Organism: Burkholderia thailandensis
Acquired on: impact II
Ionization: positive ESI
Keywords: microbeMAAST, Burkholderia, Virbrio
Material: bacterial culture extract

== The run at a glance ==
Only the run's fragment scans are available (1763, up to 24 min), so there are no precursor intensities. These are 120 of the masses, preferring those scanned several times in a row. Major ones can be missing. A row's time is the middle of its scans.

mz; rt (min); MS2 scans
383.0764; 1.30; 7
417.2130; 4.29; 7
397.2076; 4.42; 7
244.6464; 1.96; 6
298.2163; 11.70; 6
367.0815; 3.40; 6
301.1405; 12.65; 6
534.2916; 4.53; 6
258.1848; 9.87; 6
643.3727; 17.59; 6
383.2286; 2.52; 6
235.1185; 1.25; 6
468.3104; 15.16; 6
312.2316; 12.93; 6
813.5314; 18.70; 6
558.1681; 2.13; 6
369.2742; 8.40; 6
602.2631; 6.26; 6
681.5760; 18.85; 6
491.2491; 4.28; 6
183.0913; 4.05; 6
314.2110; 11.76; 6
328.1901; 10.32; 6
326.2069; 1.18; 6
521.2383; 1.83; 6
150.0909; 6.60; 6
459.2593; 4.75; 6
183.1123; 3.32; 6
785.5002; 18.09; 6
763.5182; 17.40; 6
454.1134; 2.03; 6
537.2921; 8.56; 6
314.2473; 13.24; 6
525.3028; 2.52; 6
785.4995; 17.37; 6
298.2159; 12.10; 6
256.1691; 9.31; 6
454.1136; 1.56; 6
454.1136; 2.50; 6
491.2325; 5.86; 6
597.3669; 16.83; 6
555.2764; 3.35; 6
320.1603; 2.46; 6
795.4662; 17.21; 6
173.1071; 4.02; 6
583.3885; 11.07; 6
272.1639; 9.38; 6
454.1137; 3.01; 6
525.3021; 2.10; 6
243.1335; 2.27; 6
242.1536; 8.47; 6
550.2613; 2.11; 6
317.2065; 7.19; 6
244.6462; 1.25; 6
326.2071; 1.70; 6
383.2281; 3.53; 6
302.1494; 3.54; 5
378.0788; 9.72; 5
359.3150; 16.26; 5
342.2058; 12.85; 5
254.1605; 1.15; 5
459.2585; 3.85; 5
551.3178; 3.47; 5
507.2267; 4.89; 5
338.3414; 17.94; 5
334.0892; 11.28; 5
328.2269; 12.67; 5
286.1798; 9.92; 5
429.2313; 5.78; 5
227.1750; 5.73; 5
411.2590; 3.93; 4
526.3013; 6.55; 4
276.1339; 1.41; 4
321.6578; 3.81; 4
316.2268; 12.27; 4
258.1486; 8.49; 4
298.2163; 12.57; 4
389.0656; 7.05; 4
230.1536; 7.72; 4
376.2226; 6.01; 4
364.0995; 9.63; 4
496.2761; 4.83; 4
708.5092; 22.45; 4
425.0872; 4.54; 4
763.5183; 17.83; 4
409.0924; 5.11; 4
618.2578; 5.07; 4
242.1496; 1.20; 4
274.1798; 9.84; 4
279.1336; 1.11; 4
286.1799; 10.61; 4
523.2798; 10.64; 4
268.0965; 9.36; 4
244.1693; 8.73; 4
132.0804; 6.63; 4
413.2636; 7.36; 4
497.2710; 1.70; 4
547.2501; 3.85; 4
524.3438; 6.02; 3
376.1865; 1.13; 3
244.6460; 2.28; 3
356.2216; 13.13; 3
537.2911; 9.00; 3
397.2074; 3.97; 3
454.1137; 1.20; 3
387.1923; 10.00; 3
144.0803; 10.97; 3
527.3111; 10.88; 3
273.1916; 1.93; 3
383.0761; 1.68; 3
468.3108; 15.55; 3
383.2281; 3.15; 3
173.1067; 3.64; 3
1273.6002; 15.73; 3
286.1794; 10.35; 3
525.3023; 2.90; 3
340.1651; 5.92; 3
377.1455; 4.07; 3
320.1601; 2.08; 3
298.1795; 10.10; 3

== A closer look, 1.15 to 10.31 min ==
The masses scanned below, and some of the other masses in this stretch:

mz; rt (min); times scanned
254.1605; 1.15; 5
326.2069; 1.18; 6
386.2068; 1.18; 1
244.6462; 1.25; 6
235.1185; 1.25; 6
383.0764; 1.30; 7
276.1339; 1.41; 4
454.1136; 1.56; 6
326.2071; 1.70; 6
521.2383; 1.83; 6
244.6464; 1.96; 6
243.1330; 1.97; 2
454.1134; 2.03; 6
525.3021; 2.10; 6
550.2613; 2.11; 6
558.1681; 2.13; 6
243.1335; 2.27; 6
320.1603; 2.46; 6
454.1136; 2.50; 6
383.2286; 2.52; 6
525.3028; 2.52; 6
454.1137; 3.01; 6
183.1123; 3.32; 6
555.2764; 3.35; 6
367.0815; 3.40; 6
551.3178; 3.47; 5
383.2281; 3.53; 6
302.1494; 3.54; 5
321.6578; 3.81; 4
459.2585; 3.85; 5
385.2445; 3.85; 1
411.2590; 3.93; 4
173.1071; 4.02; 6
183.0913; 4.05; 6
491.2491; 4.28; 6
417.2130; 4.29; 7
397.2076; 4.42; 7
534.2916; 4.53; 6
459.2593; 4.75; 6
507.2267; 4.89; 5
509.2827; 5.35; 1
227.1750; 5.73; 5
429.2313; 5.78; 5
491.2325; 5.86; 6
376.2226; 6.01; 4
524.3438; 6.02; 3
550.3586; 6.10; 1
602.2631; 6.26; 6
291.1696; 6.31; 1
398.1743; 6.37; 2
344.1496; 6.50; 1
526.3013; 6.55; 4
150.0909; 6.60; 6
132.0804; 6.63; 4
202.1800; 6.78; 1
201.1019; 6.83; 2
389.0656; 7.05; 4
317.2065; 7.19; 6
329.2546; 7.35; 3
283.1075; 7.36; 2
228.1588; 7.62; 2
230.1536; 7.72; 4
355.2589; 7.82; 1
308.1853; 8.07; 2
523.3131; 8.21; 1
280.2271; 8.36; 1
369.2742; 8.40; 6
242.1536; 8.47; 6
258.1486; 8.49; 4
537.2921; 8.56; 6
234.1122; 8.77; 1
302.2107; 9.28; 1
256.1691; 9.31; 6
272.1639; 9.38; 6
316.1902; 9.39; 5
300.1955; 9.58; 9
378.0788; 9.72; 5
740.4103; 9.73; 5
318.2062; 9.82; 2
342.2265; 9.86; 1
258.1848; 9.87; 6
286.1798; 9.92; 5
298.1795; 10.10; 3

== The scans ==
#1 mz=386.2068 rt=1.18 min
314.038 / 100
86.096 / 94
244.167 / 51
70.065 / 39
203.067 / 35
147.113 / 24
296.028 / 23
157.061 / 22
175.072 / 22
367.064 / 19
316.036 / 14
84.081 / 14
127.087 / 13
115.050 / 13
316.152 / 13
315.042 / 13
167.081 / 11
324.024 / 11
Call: Small ions: 167.081 C8H11N2O2+, 147.113 C6H15N2O2+, 127.087 C6H11N2O+, 115.050 C4H7N2O2+, 86.096 C5H12N+, 84.081 C5H10N+, 70.065 C4H8N+. Possible markers: 86.096 (leucine or isoleucine immonium), 70.065 (proline immonium).

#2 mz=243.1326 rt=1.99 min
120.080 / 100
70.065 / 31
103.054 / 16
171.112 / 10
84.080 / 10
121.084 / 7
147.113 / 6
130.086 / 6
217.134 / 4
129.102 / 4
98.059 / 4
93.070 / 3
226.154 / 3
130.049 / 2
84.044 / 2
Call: Ion C11H19N2O4+, likely [M+H]+ of C11H18N2O4; structure open. Class: Carboxylic acids and derivatives.
Peak assignments: m/z 70.065 C4H8N+ | m/z 84.080 C5H10N+ | m/z 103.054 C8H7+ | m/z 120.080 C8H10N+ | m/z 130.086 C6H12NO2+ | m/z 147.113 C6H15N2O2+ (loss of C5H4O2) | m/z 171.112 C8H15N2O2+ (loss of C3H4O2)
Ranked candidates for C11H18N2O4 [M+H]+: 13% CC(C)CC1NC(=O)C(CCC(=O)O)NC1=O | 87% other

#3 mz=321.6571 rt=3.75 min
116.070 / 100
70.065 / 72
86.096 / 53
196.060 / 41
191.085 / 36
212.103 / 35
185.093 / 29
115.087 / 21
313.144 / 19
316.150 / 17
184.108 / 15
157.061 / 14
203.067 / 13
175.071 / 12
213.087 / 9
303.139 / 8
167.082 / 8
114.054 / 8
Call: Small ions: 116.070 C5H10NO2+, 115.087 C5H11N2O+, 114.054 C5H8NO2+, 86.096 C5H12N+, 70.065 C4H8N+. Possible markers: 86.096 (leucine or isoleucine immonium), 70.065 (proline immonium).

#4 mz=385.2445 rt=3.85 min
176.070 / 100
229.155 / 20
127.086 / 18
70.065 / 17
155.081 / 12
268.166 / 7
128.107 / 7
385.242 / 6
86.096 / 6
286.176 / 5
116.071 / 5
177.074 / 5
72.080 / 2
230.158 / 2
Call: Tentative composition C18H33N4O5+. This ion alone may not settle the call.
Peak assignments: m/z 70.065 C4H8N+ | m/z 86.096 C5H12N+ | m/z 116.071 C5H10NO2+ | m/z 127.086 C6H11N2O+ | m/z 128.107 C7H14NO+ | m/z 155.081 C7H11N2O2+ | m/z 176.070 C10H10NO2+ | m/z 229.155 C11H21N2O3+ | m/z 268.166 C13H22N3O3+ | m/z 286.176 C13H24N3O4+ (loss of C5H9NO) | m/z 385.242 C18H33N4O5+ (precursor)

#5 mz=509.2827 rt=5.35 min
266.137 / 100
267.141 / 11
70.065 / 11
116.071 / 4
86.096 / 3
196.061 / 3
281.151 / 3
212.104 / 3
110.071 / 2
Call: [2M+Na]+ of C12H21NO4; probably 3-hydroxy-C8-homoserine lactone, CCCCCC(O)CC(=O)NC1CCOC1=O or a near isomer. This ion alone may not settle the call.
Peak assignments: m/z 70.065 C4H8N+ | m/z 266.137 C12H21NNaO4+

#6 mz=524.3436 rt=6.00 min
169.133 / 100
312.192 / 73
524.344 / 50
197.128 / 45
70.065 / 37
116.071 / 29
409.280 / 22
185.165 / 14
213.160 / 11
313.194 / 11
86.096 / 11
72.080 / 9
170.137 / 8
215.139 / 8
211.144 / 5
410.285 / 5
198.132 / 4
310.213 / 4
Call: Ion C26H46N5O6+, likely [M+H]+ of C26H45N5O6; structure open. Class: Polypeptides.
Peak assignments: m/z 70.065 C4H8N+ | m/z 72.080 C4H10N+ | m/z 86.096 C5H12N+ | m/z 116.071 C5H10NO2+ | m/z 169.133 C9H17N2O+ | m/z 185.165 C10H21N2O+ | m/z 197.128 C10H17N2O2+ | m/z 211.144 C11H19N2O2+ | m/z 213.160 C11H21N2O2+ | m/z 215.139 C10H19N2O3+ | m/z 312.192 C15H26N3O4+ | m/z 409.280 C21H37N4O4+ | m/z 524.344 C26H46N5O6+ (precursor)
Ranked candidates for C26H45N5O6 [M+H]+: 59% CC(C)CC(NC(=O)C(N)C(C)C)C(=O)N1CCCC1C(=O)NC(C(=O)N1CCCC1C(=O)O)C(C)C | 3% CCC(C)C(NC(=O)C(N)C(C)C)C(=O)N1CCCC1C(=O)NC(C(=O)N1CCCC1C(=O)O)C(C)C (in silico) | 38% other

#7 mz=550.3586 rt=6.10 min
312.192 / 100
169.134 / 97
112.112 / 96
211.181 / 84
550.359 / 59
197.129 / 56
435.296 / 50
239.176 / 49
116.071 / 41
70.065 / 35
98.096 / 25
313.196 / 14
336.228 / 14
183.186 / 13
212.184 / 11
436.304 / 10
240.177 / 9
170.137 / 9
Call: Ion C28H48N5O6+, likely [M+H]+ of C28H47N5O6; structure open.
Peak assignments: m/z 70.065 C4H8N+ | m/z 98.096 C6H12N+ | m/z 112.112 C7H14N+ | m/z 116.071 C5H10NO2+ | m/z 169.134 C9H17N2O+ | m/z 183.186 C11H23N2+ | m/z 197.129 C10H17N2O2+ | m/z 211.181 C12H23N2O+ | m/z 239.176 C13H23N2O2+ | m/z 336.228 C18H30N3O3+ | m/z 435.296 C23H39N4O4+ | m/z 550.359 C28H48N5O6+ (precursor)

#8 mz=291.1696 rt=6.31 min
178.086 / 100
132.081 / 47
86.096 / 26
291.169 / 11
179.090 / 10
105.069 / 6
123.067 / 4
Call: Ion C16H23N2O3+, likely [M+H]+ of C16H22N2O3; structure open.
Peak assignments: m/z 86.096 C5H12N+ | m/z 105.069 C8H9+ | m/z 132.081 C9H10N+ | m/z 178.086 C10H12NO2+ | m/z 291.169 C16H23N2O3+ (precursor)
Ranked candidates for C16H22N2O3 [M+H]+: 9% CCC(C)C(N)C(=O)N1Cc2ccccc2CC1C(=O)O | 9% CC(C)CC(N)C(=O)N1Cc2ccccc2CC1C(=O)O | 82% other

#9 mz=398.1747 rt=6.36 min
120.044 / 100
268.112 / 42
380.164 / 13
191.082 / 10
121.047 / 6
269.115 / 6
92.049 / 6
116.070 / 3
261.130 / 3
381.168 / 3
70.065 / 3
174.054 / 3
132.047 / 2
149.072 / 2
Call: Ion C18H28N3O5S+, likely [M+H]+ of C18H27N3O5S; structure open.
Peak assignments: m/z 92.049 C6H6N+ | m/z 120.044 C7H6NO+ | m/z 191.082 C10H11N2O2+ | m/z 268.112 C12H18N3O2S+ | m/z 380.164 C18H26N3O4S+ (loss of H2O)
Ranked candidates for C18H27N3O5S [M+H]+: 13% CC(C)(CO)C(O)C(=O)NCCC(=O)NCCSC(=O)c1ccccc1N (in silico) | 3% CC(C)(CO)C(O)C(=O)NCCC(=O)NCCSC(=O)c1ccc(N)cc1 (in silico) | 84% other

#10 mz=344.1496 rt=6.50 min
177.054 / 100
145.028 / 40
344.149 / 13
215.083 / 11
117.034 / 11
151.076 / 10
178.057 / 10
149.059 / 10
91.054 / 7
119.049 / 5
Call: [M+H]+, C19H21NO5, COc1cc(C=CC(O)=NCCc2ccc(O)c(OC)c2)ccc1O, n-feruloyl-3-methoxytyramine [level 2].
Peak assignments: m/z 117.034 C8H5O+ | m/z 119.049 C8H7O+ | m/z 145.028 C9H5O2+ | m/z 149.059 C9H9O2+ | m/z 151.076 C9H11O2+ | m/z 177.054 C10H9O3+ | m/z 344.149 C19H22NO5+ (precursor)

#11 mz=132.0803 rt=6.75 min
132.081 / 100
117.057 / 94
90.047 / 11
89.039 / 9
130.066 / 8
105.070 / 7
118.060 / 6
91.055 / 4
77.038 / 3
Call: Composition C9H10N+; not identified further.
Peak assignments: m/z 89.039 C7H5+ (loss of C2H5N) | m/z 90.047 C7H6+• | m/z 105.070 C8H9+ (loss of HCN) | m/z 117.057 C8H7N+• | m/z 132.081 C9H10N+ (precursor)

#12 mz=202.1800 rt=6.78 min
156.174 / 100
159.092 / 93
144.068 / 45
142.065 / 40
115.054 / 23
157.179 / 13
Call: Ion C11H24NO2+, likely [M+H]+ of C11H23NO2; structure open.

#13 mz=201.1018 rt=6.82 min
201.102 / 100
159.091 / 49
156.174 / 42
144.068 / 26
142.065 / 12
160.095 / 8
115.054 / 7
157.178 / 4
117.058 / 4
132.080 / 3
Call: Ion C12H13N2O+, likely [M+H]+ of C12H12N2O; structure open.
Peak assignments: m/z 115.054 C9H7+ (loss of C3H6N2O) | m/z 132.080 C9H10N+ (loss of C3H3NO) | m/z 142.065 C10H8N+ (loss of C2H5NO) | m/z 144.068 C9H8N2+• | m/z 159.091 C10H11N2+ (loss of C2H2O) | m/z 201.102 C12H13N2O+ (precursor)
Ranked candidates for C12H12N2O [M+H]+: 45% N-(6-methylquinolin-8-yl)acetamide, CC(=O)Nc1cc(C)cc2cccnc12 | 55% other

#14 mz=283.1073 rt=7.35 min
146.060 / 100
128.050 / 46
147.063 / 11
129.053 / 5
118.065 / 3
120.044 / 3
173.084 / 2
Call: Ion C16H15N2O3+, likely [M+H]+ of C16H14N2O3; structure open.
Peak assignments: m/z 128.050 C9H6N+ | m/z 146.060 C9H8NO+

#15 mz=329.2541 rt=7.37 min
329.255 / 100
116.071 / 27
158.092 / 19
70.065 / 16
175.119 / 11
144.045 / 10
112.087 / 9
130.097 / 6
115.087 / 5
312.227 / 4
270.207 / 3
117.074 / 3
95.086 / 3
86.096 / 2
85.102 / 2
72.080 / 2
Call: Ion C16H33N4O3+, likely [M+H]+ of C16H32N4O3; structure open.
Peak assignments: m/z 70.065 C4H8N+ | m/z 72.080 C4H10N+ | m/z 85.102 C6H13+ | m/z 86.096 C5H12N+ | m/z 95.086 C7H11+ | m/z 112.087 C5H10N3+ | m/z 115.087 C5H11N2O+ | m/z 116.071 C5H10NO2+ | m/z 130.097 C5H12N3O+ | m/z 144.045 C9H6NO+ | m/z 158.092 C6H12N3O2+ | m/z 175.119 C6H15N4O2+ | m/z 270.207 C15H28NO3+ (loss of CH5N3) | m/z 312.227 C16H30N3O3+ (loss of NH3) | m/z 329.255 C16H33N4O3+ (precursor)

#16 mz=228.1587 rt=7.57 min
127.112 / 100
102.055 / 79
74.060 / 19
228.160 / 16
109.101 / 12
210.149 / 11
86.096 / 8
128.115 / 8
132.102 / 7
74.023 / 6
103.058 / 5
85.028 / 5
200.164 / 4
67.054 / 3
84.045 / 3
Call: C12H21NO3, [M+H]+: C8-homoserine lactone or an isomer (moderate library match). CCCCCCCC(=O)NC1CCOC1=O.
Peak assignments: m/z 102.055 C4H8NO2+ | m/z 109.101 C8H13+ | m/z 127.112 C8H15O+ | m/z 200.164 C11H22NO2+ (loss of CO) | m/z 210.149 C12H20NO2+ (loss of H2O) | m/z 228.160 C12H22NO3+ (precursor)

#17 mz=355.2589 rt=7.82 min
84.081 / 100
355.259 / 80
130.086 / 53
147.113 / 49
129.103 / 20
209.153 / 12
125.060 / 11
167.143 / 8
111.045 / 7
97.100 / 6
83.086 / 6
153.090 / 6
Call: Ion C19H35N2O4+, likely [M+H]+ of C19H34N2O4; structure open. Class: Carboxylic acids and derivatives.
Peak assignments: m/z 83.086 C6H11+ | m/z 84.081 C5H10N+ | m/z 97.100 C7H13+ | m/z 111.045 C6H7O2+ | m/z 125.060 C7H9O2+ | m/z 129.103 C6H13N2O+ | m/z 130.086 C6H12NO2+ | m/z 147.113 C6H15N2O2+ | m/z 153.090 C9H13O2+ | m/z 167.143 C11H19O+ | m/z 209.153 C13H21O2+ | m/z 355.259 C19H35N2O4+ (precursor)

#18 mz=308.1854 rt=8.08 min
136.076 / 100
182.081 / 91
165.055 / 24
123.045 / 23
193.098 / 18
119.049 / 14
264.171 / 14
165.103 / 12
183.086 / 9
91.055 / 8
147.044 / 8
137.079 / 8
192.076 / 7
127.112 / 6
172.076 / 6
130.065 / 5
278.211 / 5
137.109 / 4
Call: Tentative: Tyr-C8:0 (C17H25NO4, [M+H]+), CCCCCCCC(=O)NC(Cc1ccc(O)cc1)C(=O)O, or a close isomer.
Peak assignments: m/z 91.055 C7H7+ | m/z 119.049 C8H7O+ | m/z 123.045 C7H7O2+ | m/z 127.112 C8H15O+ | m/z 136.076 C8H10NO+ | m/z 147.044 C9H7O2+ | m/z 165.055 C9H9O3+ | m/z 182.081 C9H12NO3+

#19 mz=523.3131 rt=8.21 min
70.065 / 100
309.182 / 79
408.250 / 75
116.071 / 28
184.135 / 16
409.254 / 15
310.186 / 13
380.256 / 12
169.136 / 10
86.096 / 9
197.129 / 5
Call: Ion C26H43N4O7+, likely [M+H]+ of C26H42N4O7; structure open.
Peak assignments: m/z 70.065 C4H8N+ | m/z 86.096 C5H12N+ | m/z 116.071 C5H10NO2+ | m/z 197.129 C10H17N2O2+ | m/z 309.182 C16H25N2O4+ | m/z 408.250 C21H34N3O5+

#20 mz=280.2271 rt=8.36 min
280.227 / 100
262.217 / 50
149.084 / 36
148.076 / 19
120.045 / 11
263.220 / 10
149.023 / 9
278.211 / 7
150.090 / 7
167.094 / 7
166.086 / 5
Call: Ion C17H30NO2+, likely [M+H]+ of C17H29NO2; structure open.
Peak assignments: m/z 120.045 C7H6NO+ | m/z 148.076 C9H10NO+ | m/z 149.084 C9H11NO+• | m/z 150.090 C9H12NO+ | m/z 166.086 C9H12NO2+ | m/z 167.094 C9H13NO2+• | m/z 262.217 C17H28NO+ (loss of H2O) | m/z 280.227 C17H30NO2+ (precursor)

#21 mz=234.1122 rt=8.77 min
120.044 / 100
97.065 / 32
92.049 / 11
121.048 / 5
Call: Ion C13H16NO3+, likely [M+H]+ of C13H15NO3; structure open.
Peak assignments: m/z 92.049 C6H6N+ | m/z 97.065 C6H9O+ | m/z 120.044 C7H6NO+
Ranked candidates for C13H15NO3 [M+H]+: 23% 2-(hex-2-enoylamino)benzoic acid, CCCC=CC(=O)Nc1ccccc1C(=O)O | 77% other

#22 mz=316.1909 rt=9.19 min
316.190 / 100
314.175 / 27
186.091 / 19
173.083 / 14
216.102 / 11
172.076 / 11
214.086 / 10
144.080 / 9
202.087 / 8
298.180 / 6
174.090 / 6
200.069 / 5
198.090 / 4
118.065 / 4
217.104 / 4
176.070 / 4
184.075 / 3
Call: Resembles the [M+H]+ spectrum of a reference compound (CCCCCCCCCc1c(C)c(O)c2ccccc2[n+]1[O-], m/z 302.2115); the precursor differs by +O -H2. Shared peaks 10, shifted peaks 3. That gives C19H25NO3 ([M+H]+). Treat the relationship as a lead only.
Peak assignments: m/z 118.065 C8H8N+ | m/z 144.080 C10H10N+ | m/z 172.076 C11H10NO+ | m/z 173.083 C11H11NO+• | m/z 176.070 C10H10NO2+ | m/z 184.075 C12H10NO+ | m/z 186.091 C12H12NO+ | m/z 198.090 C13H12NO+ | m/z 202.087 C12H12NO2+ | m/z 214.086 C13H12NO2+ | m/z 298.180 C19H24NO2+ (loss of H2O) | m/z 316.190 C19H26NO3+ (precursor)

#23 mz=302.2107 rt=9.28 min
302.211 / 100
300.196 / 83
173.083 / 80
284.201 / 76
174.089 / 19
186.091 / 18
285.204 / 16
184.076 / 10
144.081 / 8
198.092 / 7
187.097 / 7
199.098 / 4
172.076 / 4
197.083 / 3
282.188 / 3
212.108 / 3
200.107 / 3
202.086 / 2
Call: Ion C19H28NO2+, likely [M+H]+ of C19H27NO2; structure open.
Peak assignments: m/z 144.081 C10H10N+ | m/z 172.076 C11H10NO+ | m/z 173.083 C11H11NO+• | m/z 186.091 C12H12NO+ | m/z 284.201 C19H26NO+ (loss of H2O) | m/z 302.211 C19H28NO2+ (precursor)
Ranked candidates for C19H27NO2 [M+H]+: 26% CCCCCCCCCc1c(C)c(O)c2ccccc2[n+]1[O-] | 4% Cc1c(CCCCCCCCCO)[nH]c2ccccc2c1=O (in silico) | 70% other

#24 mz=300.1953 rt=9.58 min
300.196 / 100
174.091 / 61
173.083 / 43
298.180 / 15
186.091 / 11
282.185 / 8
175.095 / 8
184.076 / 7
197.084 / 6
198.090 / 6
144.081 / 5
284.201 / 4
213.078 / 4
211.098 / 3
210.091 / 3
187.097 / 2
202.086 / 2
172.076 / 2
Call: Level 3: related to the [M+H]+ ion of HMNQ, CCCCCCCCCc1[nH]c2ccccc2c(=O)c1C, with +O -H2 (+13.9793 Da). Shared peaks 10, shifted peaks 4. Formula C19H25NO2, [M+H]+. The link is tentative.
Peak assignments: m/z 144.081 C10H10N+ | m/z 172.076 C11H10NO+ | m/z 173.083 C11H11NO+• | m/z 174.091 C11H12NO+ | m/z 184.076 C12H10NO+ | m/z 186.091 C12H12NO+ | m/z 202.086 C12H12NO2+ (loss of C7H14) | m/z 300.196 C19H26NO2+ (precursor)

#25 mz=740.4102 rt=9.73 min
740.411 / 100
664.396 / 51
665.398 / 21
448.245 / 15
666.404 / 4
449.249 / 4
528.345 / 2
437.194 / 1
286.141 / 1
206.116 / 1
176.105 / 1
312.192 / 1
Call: Tentative formulas, best first: C36H64NNaO11P+, score 0.16.

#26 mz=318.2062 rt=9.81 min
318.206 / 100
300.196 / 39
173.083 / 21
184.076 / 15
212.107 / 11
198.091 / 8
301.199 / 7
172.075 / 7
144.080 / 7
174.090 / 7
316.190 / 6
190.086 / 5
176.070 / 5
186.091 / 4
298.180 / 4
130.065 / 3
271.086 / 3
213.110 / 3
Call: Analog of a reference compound (CCCCCCC=CCc1c(C)c(O)c2ccccc2[n+]1[O-]); mass difference +18.0106, +H2O. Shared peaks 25, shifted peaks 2. Ion formula C19H28NO3+. Treat the relationship as a lead only.
Peak assignments: m/z 130.065 C9H8N+ | m/z 144.080 C10H10N+ | m/z 172.075 C11H10NO+ | m/z 173.083 C11H11NO+• | m/z 176.070 C10H10NO2+ | m/z 186.091 C12H12NO+ | m/z 190.086 C11H12NO2+ | m/z 300.196 C19H26NO2+ (loss of H2O) | m/z 318.206 C19H28NO3+ (precursor)

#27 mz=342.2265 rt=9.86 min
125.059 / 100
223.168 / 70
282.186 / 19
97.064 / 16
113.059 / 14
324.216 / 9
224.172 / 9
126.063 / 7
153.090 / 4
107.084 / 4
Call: Composition C18H32NO5+; not identified further.
Peak assignments: m/z 97.064 C6H9O+ | m/z 113.059 C6H9O2+ | m/z 125.059 C7H9O2+ | m/z 153.090 C9H13O2+ | m/z 223.168 C14H23O2+ | m/z 324.216 C18H30NO4+ (loss of H2O)

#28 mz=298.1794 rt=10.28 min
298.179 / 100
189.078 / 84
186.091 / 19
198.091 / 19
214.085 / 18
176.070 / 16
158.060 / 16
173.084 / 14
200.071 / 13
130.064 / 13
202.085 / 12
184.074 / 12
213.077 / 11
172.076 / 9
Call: Tentative composition C19H24NO2+. Class: Quinolines and derivatives.
Peak assignments: m/z 130.064 C9H8N+ | m/z 158.060 C10H8NO+ | m/z 172.076 C11H10NO+ | m/z 173.084 C11H11NO+• | m/z 176.070 C10H10NO2+ | m/z 186.091 C12H12NO+ | m/z 189.078 C11H11NO2+• | m/z 198.091 C13H12NO+ | m/z 200.071 C12H10NO2+ (loss of C7H14) | m/z 202.085 C12H12NO2+ (loss of C7H12) | m/z 213.077 C13H11NO2+• | m/z 298.179 C19H24NO2+ (precursor)

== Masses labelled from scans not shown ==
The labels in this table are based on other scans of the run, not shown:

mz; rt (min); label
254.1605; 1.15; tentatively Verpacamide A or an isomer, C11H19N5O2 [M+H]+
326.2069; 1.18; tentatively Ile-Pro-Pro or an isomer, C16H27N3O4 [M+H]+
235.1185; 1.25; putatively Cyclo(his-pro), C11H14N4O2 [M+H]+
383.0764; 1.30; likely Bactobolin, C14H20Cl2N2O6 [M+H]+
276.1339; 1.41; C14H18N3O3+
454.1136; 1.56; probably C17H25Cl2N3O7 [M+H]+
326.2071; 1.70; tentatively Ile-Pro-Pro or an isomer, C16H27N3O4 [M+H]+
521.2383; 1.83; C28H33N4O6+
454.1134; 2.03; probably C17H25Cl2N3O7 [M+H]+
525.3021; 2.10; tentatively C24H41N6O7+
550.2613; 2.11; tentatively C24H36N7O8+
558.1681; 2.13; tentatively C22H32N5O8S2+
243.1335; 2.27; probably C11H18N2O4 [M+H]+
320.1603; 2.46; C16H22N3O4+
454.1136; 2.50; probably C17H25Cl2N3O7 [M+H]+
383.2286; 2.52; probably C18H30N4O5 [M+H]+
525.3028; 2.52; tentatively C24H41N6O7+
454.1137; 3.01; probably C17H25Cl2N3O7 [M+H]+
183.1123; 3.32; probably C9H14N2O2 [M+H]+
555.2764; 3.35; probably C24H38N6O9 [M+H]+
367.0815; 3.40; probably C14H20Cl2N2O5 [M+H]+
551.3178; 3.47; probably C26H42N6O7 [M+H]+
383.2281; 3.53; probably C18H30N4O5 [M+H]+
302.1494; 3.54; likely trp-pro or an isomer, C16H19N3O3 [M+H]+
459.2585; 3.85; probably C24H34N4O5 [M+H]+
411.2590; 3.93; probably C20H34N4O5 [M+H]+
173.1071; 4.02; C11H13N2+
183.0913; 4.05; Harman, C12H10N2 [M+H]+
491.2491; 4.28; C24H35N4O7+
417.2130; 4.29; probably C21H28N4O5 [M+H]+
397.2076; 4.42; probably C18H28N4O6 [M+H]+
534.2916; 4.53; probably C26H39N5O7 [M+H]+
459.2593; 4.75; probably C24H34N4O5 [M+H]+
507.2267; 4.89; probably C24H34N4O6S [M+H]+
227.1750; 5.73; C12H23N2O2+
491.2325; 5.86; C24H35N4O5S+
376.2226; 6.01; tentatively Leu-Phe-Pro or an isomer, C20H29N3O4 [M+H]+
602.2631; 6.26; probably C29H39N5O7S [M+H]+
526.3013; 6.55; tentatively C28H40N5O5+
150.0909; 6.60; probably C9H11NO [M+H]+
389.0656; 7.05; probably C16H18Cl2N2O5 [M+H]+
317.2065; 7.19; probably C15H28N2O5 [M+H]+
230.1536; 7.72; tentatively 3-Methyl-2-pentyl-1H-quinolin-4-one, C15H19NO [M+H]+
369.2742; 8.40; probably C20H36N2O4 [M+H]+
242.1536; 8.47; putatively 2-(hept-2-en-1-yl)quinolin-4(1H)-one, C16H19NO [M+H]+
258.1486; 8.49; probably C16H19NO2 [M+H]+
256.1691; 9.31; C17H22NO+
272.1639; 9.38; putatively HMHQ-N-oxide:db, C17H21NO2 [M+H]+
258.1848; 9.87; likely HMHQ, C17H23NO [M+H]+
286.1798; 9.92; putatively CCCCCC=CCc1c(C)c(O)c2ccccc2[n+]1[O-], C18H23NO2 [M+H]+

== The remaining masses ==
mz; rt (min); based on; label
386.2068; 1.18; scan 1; no label
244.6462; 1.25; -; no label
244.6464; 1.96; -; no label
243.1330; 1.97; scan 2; probably C11H18N2O4 [M+H]+
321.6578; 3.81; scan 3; no label
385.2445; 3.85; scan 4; tentatively C18H33N4O5+
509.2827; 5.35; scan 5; likely 3-hydroxy-C8-homoserine lactone or an isomer, C12H21NO4 [2M+Na]+
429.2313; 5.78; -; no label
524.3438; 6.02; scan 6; probably C26H45N5O6 [M+H]+
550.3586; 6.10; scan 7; probably C28H47N5O6 [M+H]+
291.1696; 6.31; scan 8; probably C16H22N2O3 [M+H]+
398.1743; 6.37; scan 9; probably C18H27N3O5S [M+H]+
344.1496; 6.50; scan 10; putatively n-feruloyl-3-methoxytyramine, C19H21NO5 [M+H]+
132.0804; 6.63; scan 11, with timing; probably [M+H-H2O]+ of the molecule that gives 150.0909 (C9H11NO)
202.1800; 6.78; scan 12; probably C11H23NO2 [M+H]+
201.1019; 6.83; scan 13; probably C12H12N2O [M+H]+
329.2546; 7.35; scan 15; probably C16H32N4O3 [M+H]+
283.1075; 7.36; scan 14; probably C16H14N2O3 [M+H]+
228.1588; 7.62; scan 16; tentatively C8-homoserine lactone or an isomer, C12H21NO3 [M+H]+
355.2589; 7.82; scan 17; probably C19H34N2O4 [M+H]+
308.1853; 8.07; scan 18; tentatively Tyr-C8:0 or an isomer, C17H25NO4 [M+H]+
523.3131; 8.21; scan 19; probably C26H42N4O7 [M+H]+
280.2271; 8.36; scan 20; probably C17H29NO2 [M+H]+
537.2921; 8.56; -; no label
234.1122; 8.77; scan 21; probably C13H15NO3 [M+H]+
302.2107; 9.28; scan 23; probably C19H27NO2 [M+H]+
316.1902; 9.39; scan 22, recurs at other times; probably C19H25NO3 [M+H]+ (perhaps background, or a peak's tail)
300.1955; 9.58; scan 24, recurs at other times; probably C19H25NO2 [M+H]+ (perhaps background, or a peak's tail)
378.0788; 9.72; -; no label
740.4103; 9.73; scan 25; no label
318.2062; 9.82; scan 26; C19H28NO3+
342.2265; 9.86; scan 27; C18H32NO5+
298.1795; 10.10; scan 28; tentatively C19H24NO2+

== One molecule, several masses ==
- At 6.60 min, 2 masses probably come from one molecule, C9H11NO: 150.0909 [M+H]+ and 132.0804 [M+H-H2O]+.